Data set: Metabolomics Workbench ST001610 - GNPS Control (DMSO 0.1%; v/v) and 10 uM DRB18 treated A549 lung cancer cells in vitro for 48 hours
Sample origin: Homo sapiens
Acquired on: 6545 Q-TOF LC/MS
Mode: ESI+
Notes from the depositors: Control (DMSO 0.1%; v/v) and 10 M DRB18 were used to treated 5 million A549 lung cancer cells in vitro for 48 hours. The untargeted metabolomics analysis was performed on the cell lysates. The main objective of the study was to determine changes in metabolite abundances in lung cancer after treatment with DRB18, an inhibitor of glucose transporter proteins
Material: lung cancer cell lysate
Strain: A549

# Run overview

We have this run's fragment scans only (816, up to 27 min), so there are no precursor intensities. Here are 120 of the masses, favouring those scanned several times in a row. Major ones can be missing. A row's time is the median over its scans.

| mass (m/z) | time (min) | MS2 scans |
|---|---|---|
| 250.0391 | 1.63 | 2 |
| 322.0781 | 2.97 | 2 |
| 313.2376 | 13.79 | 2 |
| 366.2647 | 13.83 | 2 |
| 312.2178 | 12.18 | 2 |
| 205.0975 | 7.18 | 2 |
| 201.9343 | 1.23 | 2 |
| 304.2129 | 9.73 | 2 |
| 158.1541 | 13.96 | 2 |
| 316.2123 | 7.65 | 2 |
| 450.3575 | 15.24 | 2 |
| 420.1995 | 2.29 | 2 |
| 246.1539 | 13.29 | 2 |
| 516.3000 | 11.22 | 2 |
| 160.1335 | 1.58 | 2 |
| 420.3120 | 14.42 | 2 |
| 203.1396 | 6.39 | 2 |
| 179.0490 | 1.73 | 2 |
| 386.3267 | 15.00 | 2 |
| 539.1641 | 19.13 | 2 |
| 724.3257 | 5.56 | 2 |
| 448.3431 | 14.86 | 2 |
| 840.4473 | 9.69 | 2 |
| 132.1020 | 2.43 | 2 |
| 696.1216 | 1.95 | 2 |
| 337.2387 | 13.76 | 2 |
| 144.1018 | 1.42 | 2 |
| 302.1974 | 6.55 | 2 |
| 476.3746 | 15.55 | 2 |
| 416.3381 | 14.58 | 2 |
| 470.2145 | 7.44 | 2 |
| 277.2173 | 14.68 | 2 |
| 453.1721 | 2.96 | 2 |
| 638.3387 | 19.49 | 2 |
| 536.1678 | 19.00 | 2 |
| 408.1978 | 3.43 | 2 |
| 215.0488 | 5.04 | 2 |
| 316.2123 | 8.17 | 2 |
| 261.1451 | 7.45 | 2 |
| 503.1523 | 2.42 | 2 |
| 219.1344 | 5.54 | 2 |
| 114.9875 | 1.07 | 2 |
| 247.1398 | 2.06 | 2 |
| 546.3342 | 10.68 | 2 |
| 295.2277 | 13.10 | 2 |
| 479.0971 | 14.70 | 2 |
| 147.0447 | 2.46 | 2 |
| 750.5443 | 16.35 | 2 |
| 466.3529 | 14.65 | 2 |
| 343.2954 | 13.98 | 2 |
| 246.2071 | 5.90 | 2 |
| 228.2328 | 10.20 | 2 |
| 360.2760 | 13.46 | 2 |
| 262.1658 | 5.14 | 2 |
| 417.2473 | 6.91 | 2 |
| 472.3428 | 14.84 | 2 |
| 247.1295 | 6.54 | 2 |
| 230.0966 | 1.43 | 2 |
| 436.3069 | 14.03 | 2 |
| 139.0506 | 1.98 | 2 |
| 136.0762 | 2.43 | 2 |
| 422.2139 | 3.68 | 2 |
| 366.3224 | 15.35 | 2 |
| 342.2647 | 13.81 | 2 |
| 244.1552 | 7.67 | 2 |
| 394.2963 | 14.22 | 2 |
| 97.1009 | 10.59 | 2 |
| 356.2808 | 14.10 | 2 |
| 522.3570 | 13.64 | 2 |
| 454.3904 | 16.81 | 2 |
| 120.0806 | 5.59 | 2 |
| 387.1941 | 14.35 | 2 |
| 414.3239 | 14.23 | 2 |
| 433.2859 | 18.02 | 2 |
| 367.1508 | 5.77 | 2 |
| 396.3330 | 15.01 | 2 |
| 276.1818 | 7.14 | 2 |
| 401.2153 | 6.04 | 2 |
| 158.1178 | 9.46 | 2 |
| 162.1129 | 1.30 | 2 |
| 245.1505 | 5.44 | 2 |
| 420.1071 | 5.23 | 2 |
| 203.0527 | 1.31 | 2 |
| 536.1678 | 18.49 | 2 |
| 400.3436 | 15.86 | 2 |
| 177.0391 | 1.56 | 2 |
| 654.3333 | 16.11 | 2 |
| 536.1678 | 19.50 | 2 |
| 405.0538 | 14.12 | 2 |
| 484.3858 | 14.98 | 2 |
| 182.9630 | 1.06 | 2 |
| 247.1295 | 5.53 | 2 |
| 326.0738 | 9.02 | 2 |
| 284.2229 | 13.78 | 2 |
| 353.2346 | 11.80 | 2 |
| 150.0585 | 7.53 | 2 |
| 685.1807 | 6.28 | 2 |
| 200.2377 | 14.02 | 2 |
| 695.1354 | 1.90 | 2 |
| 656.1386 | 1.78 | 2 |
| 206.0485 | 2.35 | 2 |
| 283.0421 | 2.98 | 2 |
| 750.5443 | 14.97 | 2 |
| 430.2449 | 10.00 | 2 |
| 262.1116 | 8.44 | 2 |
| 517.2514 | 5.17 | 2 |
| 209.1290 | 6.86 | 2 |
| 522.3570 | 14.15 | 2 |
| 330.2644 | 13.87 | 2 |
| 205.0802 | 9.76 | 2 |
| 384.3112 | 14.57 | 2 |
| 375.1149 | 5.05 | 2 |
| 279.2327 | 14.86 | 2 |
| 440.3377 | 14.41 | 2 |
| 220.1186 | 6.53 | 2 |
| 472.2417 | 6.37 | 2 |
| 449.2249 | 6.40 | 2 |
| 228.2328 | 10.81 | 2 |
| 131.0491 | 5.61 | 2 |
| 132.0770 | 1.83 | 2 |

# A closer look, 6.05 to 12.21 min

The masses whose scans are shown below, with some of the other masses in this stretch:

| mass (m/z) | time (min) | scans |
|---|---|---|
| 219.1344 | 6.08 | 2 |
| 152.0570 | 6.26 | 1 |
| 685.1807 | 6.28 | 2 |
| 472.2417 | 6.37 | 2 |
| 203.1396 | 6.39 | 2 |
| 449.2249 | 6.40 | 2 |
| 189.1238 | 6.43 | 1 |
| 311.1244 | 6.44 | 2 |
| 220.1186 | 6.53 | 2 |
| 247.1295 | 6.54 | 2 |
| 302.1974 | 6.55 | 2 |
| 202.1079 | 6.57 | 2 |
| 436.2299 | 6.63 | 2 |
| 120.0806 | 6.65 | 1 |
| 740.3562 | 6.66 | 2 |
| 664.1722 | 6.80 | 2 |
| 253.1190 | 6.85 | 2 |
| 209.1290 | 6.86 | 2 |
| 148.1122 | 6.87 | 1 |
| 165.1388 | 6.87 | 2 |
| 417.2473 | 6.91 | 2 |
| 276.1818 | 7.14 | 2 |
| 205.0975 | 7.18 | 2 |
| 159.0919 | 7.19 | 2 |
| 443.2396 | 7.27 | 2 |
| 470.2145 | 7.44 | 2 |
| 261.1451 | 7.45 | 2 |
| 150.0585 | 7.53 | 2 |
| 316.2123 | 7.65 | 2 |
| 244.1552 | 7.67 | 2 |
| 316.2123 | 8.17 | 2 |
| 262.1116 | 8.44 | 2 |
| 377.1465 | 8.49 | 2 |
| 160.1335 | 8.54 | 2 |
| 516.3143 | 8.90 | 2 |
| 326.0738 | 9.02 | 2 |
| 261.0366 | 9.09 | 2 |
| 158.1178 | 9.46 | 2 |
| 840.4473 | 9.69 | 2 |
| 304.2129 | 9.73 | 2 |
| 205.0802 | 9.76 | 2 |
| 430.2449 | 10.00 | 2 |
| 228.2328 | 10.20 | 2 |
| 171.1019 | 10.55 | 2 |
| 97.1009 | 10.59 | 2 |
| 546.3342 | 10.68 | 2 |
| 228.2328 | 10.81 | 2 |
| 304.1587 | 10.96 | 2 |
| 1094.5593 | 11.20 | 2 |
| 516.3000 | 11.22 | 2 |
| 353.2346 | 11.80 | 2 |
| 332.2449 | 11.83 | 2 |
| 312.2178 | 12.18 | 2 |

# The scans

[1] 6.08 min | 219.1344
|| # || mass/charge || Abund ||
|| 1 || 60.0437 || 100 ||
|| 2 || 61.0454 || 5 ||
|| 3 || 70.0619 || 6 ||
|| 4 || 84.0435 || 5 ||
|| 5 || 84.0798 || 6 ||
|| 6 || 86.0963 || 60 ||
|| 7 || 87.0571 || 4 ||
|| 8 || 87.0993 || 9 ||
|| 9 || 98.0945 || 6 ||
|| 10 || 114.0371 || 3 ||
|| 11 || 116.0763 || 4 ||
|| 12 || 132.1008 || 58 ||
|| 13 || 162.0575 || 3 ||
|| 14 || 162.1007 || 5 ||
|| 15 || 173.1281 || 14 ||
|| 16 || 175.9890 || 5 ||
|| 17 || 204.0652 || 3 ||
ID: [M+H]+ of C9H18N2O4; probably Serylleucine, CC(C)CC(NC(=O)C(N)CO)C(=O)O or a near isomer.
Peaks:
- 60.0437 = C2H6NO+
- 84.0435 = C4H6NO+
- 84.0798 = C5H10N+
- 86.0963 = C5H12N+
- 132.1008 = C6H14NO2+
- 173.1281 = C8H17N2O2+
Chance of each structure for C9H18N2O4 [M+H]+:
- Serylleucine, CC(C)CC(NC(=O)C(N)CO)C(=O)O: 39%
- Ser-Ile, CCC(C)C(NC(=O)C(N)CO)C(=O)O: 5%
- other: 56%

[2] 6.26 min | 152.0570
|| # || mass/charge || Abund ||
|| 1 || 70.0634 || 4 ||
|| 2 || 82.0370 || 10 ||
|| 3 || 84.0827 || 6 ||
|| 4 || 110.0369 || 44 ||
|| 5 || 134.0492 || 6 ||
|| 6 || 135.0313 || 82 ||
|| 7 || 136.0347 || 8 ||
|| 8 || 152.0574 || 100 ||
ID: Tentative composition C5H6N5O+. A better scan would help confirm this.

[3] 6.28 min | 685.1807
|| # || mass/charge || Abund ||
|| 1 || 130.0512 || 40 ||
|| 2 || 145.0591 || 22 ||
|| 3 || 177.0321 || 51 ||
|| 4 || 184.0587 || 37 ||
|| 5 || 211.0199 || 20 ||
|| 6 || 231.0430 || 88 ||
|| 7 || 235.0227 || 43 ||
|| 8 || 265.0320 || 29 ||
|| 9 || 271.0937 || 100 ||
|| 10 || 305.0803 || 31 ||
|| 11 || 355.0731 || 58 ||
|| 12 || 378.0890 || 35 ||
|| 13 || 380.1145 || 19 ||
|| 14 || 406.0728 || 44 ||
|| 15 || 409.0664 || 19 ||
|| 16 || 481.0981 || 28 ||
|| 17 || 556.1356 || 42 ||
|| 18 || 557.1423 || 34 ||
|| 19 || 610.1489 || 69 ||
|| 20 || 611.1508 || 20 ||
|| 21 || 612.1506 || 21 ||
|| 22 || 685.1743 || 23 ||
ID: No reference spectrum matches. No confident formula. Precursor loses C5H7NO3 to 556.1356.

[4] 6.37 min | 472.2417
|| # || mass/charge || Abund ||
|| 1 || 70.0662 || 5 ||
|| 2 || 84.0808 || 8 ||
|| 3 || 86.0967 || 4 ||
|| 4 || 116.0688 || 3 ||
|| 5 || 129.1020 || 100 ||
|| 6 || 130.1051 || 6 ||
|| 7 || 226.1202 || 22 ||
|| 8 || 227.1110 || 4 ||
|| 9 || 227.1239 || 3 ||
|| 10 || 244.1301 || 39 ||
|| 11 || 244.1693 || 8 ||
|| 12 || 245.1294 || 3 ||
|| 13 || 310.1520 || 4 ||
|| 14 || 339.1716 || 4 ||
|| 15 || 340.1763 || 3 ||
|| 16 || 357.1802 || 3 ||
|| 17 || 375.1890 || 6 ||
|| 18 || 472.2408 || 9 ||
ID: Tentatively CC(=O)NC(C)C(=O)NC(CC(=O)O)C(=O)NC(CCCCN)C(=O)N1CCCC1C(=O)O or a related isomer (C20H33N5O8, [M+H]+).
Peaks:
- 84.0808 = C5H10N+
- 129.1020 = C6H13N2O+
- 244.1693 = C16H22NO+
- 472.2408 = C20H34N5O8+ precursor

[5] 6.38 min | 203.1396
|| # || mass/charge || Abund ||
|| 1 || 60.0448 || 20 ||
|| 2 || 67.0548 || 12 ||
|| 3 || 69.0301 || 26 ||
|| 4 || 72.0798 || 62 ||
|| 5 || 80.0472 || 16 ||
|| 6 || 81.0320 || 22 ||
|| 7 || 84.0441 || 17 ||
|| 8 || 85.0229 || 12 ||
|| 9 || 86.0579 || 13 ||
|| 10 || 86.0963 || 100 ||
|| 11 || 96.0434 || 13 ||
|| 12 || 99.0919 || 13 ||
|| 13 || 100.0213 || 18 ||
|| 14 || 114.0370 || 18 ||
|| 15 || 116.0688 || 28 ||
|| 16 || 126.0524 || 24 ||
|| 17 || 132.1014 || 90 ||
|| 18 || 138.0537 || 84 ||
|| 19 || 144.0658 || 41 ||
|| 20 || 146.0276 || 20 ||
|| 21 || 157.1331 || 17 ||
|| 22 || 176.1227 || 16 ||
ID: Likely formula C9H18N2O3 ([M+H]+, ion C9H19N2O3+).
Peaks:
- 60.0448 = C2H6NO+
- 67.0548 = C5H7+
- 72.0798 = C4H10N+
- 84.0441 = C4H6NO+
- 86.0963 = C5H12N+
- 96.0434 = C5H6NO+
- 99.0919 = C5H11N2+
- 132.1014 = C6H14NO2+
- 144.0658 = C6H10NO3+
- 157.1331 = C8H17N2O+
Chance of each structure for C9H18N2O3 [M+H]+:
- Ala-Ile, CCC(C)C(NC(=O)C(C)N)C(=O)O: 14%
- Ala-Leu, CC(C)CC(NC(=O)C(C)N)C(=O)O: 12%
- 2-(3-aminopropanoylamino)-3-methylpentanoic acid, CCC(C)C(NC(=O)CCN)C(=O)O: 12%
- other: 62%

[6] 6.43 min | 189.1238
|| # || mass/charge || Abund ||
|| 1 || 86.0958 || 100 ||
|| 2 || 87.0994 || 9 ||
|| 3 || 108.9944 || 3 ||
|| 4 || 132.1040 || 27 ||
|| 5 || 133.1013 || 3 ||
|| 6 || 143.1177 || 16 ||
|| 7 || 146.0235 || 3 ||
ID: Tentative composition C8H17N2O3+. The call may need more than this one scan.
Peaks:
- 86.0958 = C5H12N+
- 143.1177 = C7H15N2O+
Chance of each structure for C8H16N2O3 [M+H]+:
- Gly-Leu, CC(C)CC(NC(=O)CN)C(=O)O: 24%
- other: 76%

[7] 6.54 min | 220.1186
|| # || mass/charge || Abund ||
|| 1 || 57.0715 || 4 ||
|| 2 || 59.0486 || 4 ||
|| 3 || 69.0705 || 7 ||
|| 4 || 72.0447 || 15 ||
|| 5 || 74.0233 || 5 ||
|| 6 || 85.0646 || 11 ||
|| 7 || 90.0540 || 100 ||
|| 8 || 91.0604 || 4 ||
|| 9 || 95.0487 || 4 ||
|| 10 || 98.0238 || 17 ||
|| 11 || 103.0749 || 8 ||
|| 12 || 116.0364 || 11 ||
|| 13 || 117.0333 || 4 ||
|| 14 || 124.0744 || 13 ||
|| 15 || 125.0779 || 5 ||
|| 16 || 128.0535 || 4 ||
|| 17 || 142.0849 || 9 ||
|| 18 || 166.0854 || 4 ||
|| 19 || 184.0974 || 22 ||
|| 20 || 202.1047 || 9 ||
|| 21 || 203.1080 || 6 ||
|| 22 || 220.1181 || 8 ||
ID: [M+H]+, C9H17NO5, CC(C)(CO)C(O)C(=O)NCCC(=O)O, pantothenic acid [level 2].
Peaks:
- 59.0486 = C3H7O+
- 69.0705 = C5H9+
- 72.0447 = C3H6NO+
- 74.0233 = C2H4NO2+
- 85.0646 = C5H9O+
- 90.0540 = C3H8NO2+
- 95.0487 = C6H7O+
- 98.0238 = C4H4NO2+
- 103.0749 = C5H11O2+ (piece *C(O)C(C)(C)CO)
- 166.0854 = C9H12NO2+
- 184.0974 = C9H14NO3+
- 220.1181 = C9H18NO5+ precursor

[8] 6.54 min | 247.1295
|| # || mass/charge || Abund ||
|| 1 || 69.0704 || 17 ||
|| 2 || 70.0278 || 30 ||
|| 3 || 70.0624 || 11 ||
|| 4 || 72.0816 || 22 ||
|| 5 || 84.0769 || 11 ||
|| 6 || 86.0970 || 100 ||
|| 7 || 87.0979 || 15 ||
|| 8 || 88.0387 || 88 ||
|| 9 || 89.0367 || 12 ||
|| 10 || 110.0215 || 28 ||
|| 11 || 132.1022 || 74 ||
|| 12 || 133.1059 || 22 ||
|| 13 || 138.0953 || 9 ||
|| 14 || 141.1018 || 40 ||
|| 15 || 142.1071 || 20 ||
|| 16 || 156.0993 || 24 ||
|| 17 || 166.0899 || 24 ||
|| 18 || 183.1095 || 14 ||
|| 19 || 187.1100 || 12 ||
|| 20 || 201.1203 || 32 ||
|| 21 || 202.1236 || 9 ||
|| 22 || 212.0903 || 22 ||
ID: Likely formula C10H18N2O5 ([M+H]+, ion C10H19N2O5+).
Peaks:
- 69.0704 = C5H9+
- 70.0278 = C3H4NO+
- 72.0816 = C4H10N+
- 86.0970 = C5H12N+
- 88.0387 = C3H6NO2+
- 132.1022 = C6H14NO2+
- 141.1018 = C7H13N2O+
- 212.0903 = C10H14NO4+
Chance of each structure for C10H18N2O5 [M+H]+:
- Asp-Ile, CCC(C)C(NC(=O)C(N)CC(=O)O)C(=O)O: 23%
- aspartylleucine, CC(C)CC(NC(=O)C(N)CC(=O)O)C(=O)O: 15%
- other: 62%

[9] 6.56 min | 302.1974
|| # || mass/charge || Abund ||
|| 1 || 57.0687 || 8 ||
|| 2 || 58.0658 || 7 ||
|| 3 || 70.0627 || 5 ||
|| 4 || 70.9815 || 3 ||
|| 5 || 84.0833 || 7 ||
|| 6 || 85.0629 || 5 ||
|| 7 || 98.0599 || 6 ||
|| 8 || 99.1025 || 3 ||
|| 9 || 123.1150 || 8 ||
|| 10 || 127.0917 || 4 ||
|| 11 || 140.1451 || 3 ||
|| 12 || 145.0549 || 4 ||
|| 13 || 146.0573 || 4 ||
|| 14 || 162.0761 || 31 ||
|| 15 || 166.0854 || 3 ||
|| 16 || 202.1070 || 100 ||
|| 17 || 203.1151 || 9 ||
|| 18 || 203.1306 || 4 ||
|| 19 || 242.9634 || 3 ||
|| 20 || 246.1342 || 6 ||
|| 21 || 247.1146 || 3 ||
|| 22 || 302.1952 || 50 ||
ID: [M+H]+ of C15H27NO5; best candidate, uncertain: CC1(C)CC(O)CC(C)(C)N1CCOC(=O)CCC(=O)O.
Peaks:
- 58.0658 = C3H8N+
- 98.0599 = C5H8NO+
- 162.0761 = C6H12NO4+
- 202.1070 = C9H16NO4+
- 246.1342 = C11H20NO5+
- 302.1952 = C15H28NO5+ precursor
Chance of each structure for C15H27NO5 [M+H]+:
- CC1(C)CC(O)CC(C)(C)N1CCOC(=O)CCC(=O)O: 68%
- other: 32%

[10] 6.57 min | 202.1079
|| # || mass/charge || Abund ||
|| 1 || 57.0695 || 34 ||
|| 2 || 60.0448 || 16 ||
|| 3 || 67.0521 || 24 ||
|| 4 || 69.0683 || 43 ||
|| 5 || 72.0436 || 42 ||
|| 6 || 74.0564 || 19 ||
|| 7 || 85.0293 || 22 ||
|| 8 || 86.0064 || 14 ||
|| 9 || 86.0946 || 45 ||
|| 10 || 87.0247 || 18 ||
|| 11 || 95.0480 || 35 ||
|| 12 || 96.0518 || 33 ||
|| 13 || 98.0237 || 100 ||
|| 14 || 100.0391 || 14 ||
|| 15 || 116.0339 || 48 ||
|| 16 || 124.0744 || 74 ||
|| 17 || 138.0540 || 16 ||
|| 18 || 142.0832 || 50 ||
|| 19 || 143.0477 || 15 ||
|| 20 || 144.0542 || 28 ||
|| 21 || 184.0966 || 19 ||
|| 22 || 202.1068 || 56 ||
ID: Comes out with scan 7, and together they fit one molecule, C9H17NO5, as [M+H]+ there and [M+H-H2O]+ here. That would make the ion C9H16NO4+.

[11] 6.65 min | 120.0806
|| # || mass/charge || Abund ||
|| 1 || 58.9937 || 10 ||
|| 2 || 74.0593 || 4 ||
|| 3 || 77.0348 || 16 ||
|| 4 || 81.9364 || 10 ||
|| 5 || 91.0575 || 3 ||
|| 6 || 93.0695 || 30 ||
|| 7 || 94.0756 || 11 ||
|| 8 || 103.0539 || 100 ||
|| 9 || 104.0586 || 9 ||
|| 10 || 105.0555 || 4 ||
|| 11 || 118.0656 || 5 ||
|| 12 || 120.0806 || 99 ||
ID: Tentative composition C8H10N+. The call may need more than this one scan.
Peaks:
- 93.0695 = C7H9+
- 103.0539 = C8H7+
- 120.0806 = C8H10N+ precursor

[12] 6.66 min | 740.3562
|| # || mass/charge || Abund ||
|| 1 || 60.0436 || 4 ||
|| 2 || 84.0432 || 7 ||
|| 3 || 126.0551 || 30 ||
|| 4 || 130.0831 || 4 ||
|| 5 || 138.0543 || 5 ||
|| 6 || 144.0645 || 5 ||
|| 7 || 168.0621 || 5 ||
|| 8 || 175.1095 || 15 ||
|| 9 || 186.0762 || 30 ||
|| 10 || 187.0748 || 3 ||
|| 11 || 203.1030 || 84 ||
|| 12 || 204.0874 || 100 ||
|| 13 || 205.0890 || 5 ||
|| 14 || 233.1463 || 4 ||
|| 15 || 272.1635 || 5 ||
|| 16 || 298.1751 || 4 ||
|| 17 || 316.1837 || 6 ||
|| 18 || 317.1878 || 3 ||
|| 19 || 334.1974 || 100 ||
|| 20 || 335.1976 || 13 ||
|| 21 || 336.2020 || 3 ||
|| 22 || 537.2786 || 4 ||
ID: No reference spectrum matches. No confident formula. By mass alone: 144.0645 C6H10NO3+, 126.0551 C6H8NO2+.

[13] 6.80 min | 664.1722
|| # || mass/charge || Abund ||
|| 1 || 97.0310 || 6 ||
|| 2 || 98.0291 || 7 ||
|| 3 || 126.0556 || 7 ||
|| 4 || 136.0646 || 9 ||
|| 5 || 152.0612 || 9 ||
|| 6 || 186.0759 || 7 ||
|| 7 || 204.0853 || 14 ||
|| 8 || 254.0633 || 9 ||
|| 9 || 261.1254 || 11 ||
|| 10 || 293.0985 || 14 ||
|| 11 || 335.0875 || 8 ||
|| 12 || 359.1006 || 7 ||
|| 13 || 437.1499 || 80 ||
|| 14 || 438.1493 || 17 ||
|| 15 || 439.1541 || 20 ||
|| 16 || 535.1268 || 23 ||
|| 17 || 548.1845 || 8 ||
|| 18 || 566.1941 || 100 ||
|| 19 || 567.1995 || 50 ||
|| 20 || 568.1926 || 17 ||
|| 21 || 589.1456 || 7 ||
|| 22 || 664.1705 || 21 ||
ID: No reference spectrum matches. No confident formula. Precursor loses H3PO4 to 566.1941, C5H7NO3 to 535.1268. By mass alone: 126.0556 C6H8NO2+.

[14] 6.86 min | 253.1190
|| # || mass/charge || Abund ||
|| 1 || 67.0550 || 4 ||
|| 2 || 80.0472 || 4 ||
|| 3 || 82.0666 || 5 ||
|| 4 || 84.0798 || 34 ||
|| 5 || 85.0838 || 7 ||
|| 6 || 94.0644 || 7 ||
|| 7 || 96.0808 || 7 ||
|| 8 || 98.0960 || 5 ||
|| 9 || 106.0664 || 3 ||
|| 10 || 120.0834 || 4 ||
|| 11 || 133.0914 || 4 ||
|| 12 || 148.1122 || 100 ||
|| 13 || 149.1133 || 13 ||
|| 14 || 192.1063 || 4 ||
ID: Tentative composition C12H17N2O4+.
Peaks:
- 67.0550 = C5H7+
- 84.0798 = C5H10N+
- 94.0644 = C6H8N+
- 96.0808 = C6H10N+
- 98.0960 = C6H12N+
- 148.1122 = C10H14N+

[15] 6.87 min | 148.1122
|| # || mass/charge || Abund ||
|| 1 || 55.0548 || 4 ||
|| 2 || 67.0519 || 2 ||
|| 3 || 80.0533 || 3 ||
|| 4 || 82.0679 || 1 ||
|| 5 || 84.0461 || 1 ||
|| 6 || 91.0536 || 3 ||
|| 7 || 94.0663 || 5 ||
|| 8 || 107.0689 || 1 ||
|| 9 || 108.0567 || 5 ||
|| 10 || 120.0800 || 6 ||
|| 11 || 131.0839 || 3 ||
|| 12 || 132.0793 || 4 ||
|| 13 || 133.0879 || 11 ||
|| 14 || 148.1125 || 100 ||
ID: Likely formula C10H13N ([M+H]+, ion C10H14N+). A better scan would help confirm this.
Peaks:
- 55.0548 = C4H7+
- 91.0536 = C7H7+
- 120.0800 = C8H10N+
- 148.1125 = C10H14N+ precursor
Chance of each structure for C10H13N [M+H]+:
- 2-ethenyl-6-ethylaniline, C=Cc1cccc(CC)c1N: 26%
- N-methyl-1,2,3,4-tetrahydroquinoline, CN1CCCc2ccccc21: 14%
- Actinidine, Cc1cncc2c1CCC2C: 5%
- other: 55%

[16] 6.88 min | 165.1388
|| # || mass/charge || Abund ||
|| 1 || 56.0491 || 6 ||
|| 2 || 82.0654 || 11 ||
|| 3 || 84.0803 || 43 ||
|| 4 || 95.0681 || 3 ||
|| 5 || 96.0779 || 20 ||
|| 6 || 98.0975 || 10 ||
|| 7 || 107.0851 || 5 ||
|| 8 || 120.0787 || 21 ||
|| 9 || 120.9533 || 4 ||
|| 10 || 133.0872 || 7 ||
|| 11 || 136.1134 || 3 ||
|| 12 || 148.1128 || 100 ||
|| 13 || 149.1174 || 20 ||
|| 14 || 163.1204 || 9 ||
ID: Elutes with scan 15, and the two masses fit one molecule, C10H13N, as [M+H]+ there and [M+NH4]+ here. That would make the ion C10H17N2+.
Peaks:
- 56.0491 = C3H6N+
- 82.0654 = C5H8N+
- 84.0803 = C5H10N+
- 107.0851 = C8H11+
- 148.1128 = C10H14N+

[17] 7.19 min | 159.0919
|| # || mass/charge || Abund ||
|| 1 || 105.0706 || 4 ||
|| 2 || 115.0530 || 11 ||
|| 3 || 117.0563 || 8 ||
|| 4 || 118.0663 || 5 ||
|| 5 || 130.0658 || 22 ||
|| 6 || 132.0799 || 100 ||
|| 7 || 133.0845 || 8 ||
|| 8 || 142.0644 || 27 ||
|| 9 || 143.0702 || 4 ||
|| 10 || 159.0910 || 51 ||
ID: Likely formula C10H10N2 ([M+H]+, ion C10H11N2+).
Peaks:
- 105.0706 = C8H9+
- 115.0530 = C9H7+
- 130.0658 = C9H8N+
- 132.0799 = C9H10N+
- 142.0644 = C10H8N+
- 159.0910 = C10H11N2+ precursor
Chance of each structure for C10H10N2 [M+H]+:
- 1,2,3,4-tetrahydropyrrolo[2,3-b]indole, c1ccc2c3c([nH]c2c1)NCC3: 15%
- other: 85%

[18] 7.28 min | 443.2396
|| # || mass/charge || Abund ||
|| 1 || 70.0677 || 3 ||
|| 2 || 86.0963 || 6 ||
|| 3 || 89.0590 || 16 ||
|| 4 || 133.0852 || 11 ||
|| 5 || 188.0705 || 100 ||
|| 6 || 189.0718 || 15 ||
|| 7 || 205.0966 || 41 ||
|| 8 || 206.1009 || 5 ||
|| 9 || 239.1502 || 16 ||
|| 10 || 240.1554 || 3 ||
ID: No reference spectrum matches. No confident formula. By mass alone: 89.0590 C4H9O2+, 86.0963 C5H12N+. Possible markers: 89.0590 (polyethylene glycol unit).

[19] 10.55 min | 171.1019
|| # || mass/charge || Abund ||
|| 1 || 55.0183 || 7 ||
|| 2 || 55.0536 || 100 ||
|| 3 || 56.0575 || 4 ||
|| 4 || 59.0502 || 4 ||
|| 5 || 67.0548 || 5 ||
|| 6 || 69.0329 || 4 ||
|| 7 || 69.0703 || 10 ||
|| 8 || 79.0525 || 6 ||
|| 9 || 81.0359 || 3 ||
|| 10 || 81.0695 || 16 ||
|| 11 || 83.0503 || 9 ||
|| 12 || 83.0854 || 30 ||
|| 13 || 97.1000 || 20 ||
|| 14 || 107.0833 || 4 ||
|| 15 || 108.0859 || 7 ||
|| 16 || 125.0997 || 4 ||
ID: Composition C9H15O3+; not identified further.
Peaks:
- 55.0183 = C3H3O+
- 55.0536 = C4H7+
- 67.0548 = C5H7+
- 69.0329 = C4H5O+
- 69.0703 = C5H9+
- 81.0695 = C6H9+
- 83.0854 = C6H11+
- 97.1000 = C7H13+

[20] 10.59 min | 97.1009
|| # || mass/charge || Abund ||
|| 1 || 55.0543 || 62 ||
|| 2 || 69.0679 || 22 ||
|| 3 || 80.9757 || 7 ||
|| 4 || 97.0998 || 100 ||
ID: Composition C7H13+; not identified further. May be an in-source fragment.
Peaks:
- 55.0543 = C4H7+

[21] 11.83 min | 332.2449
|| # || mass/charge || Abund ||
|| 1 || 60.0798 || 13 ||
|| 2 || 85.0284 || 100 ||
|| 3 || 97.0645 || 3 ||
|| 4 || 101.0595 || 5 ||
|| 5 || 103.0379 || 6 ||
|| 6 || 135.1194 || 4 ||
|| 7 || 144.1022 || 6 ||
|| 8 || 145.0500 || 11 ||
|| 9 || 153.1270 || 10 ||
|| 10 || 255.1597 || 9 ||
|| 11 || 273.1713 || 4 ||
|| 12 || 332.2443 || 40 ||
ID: Lipid: CAR 10:0;O (C17H33NO5, [M+H]+).
Peaks:
- 60.0798 = C3H10N+
- 85.0284 = C4H5O2+
- 101.0595 = C5H9O2+
- 103.0379 = C4H7O3+
- 144.1022 = C7H14NO2+
- 145.0500 = C6H9O4+
- 153.1270 = C10H17O+
- 255.1597 = C14H23O4+
- 332.2443 = C17H34NO5+ precursor

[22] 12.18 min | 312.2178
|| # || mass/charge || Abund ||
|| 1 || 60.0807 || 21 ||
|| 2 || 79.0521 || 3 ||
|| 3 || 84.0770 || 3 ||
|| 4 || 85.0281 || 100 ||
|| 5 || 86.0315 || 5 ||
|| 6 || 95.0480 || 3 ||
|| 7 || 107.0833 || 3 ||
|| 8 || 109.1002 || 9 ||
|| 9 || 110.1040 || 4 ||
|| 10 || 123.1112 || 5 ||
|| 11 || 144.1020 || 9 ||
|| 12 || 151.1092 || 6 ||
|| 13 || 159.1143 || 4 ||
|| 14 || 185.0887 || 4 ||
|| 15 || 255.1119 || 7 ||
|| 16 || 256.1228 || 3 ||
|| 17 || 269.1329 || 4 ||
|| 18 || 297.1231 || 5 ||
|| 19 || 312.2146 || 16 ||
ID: Level 3: CAR 10:2 | C17H29NO4 | [M+H]+.
Peaks:
- 60.0807 = C3H10N+
- 85.0281 = C4H5O2+
- 109.1002 = C8H13+
- 144.1020 = C7H14NO2+
- 312.2146 = C17H30NO4+ precursor

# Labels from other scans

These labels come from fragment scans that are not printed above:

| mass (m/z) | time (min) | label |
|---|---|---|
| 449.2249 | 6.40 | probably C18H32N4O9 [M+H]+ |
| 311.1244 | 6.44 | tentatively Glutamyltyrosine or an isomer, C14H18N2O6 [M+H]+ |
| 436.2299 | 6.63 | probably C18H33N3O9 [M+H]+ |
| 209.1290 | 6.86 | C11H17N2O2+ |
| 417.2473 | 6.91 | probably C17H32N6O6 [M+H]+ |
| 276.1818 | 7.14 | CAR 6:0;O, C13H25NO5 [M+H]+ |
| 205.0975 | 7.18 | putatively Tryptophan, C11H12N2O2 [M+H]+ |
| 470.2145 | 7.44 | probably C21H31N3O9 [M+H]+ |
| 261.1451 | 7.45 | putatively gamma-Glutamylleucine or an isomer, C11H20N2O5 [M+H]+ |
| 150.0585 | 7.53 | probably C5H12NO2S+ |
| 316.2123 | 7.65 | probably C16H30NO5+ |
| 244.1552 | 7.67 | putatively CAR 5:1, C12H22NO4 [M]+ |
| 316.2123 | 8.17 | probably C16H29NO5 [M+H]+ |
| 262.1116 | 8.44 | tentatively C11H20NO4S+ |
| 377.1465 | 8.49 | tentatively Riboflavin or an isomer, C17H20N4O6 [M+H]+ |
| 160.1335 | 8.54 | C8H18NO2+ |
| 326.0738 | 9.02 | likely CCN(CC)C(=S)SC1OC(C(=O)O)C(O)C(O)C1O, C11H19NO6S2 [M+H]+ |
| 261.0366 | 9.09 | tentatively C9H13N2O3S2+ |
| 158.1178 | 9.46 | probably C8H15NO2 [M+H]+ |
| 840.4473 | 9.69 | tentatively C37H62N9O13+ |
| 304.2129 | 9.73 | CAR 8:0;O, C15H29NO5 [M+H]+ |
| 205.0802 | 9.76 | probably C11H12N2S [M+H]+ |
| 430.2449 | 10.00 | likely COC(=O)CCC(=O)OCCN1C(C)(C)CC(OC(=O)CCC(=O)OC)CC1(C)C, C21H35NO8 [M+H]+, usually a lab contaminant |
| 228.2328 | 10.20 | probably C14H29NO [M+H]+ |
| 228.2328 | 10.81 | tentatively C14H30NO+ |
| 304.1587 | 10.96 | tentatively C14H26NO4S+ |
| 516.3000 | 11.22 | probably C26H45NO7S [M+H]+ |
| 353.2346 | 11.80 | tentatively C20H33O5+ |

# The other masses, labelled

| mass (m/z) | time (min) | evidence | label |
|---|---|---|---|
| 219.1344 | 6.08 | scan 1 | likely Serylleucine or an isomer, C9H18N2O4 [M+H]+ |
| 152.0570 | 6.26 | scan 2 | tentatively C5H6N5O+ |
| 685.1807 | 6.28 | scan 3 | unlabelled |
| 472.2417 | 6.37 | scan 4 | tentatively CC(=O)NC(C)C(=O)NC(CC(=O)O)C(=O)NC(CCCCN)C(=O)N1CCCC1C(=O)O or an isomer, C20H33N5O8 [M+H]+ |
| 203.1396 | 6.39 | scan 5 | probably C9H18N2O3 [M+H]+ |
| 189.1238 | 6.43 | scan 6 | tentatively C8H17N2O3+ |
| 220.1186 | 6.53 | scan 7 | putatively pantothenic acid, C9H17NO5 [M+H]+ |
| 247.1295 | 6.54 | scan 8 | probably C10H18N2O5 [M+H]+ |
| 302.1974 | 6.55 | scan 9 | tentatively CC1(C)CC(O)CC(C)(C)N1CCOC(=O)CCC(=O)O, C15H27NO5 [M+H]+, usually a lab contaminant |
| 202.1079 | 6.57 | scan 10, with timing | probably [M+H-H2O]+ of the molecule that gives 220.1186 (putatively pantothenic acid) |
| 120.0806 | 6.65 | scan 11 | tentatively C8H10N+ |
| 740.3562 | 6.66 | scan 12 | unlabelled |
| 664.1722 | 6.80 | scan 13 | unlabelled |
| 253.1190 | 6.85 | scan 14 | tentatively C12H17N2O4+ |
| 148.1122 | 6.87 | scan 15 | probably C10H13N [M+H]+ |
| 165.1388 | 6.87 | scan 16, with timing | probably [M+NH4]+ of the molecule that gives 148.1122 (C10H13N) |
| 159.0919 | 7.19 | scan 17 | probably C10H10N2 [M+H]+ |
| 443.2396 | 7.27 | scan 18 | unlabelled |
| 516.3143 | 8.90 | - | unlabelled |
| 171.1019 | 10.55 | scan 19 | C9H15O3+ |
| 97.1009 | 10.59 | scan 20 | probably C7H13+ |
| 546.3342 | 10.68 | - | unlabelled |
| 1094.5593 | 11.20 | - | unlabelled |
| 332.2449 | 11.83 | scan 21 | CAR 10:0;O, C17H33NO5 [M+H]+ |
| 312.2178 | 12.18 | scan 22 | CAR 10:2, C17H29NO4 [M+H]+ |

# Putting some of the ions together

- At 6.53 min, 2 masses probably come from one molecule, putatively pantothenic acid (C9H17NO5): 220.1186 [M+H]+ and 202.1079 [M+H-H2O]+.
- At 6.87 min, 2 masses probably come from one molecule, C10H13N: 148.1122 [M+H]+ and 165.1388 [M+NH4]+.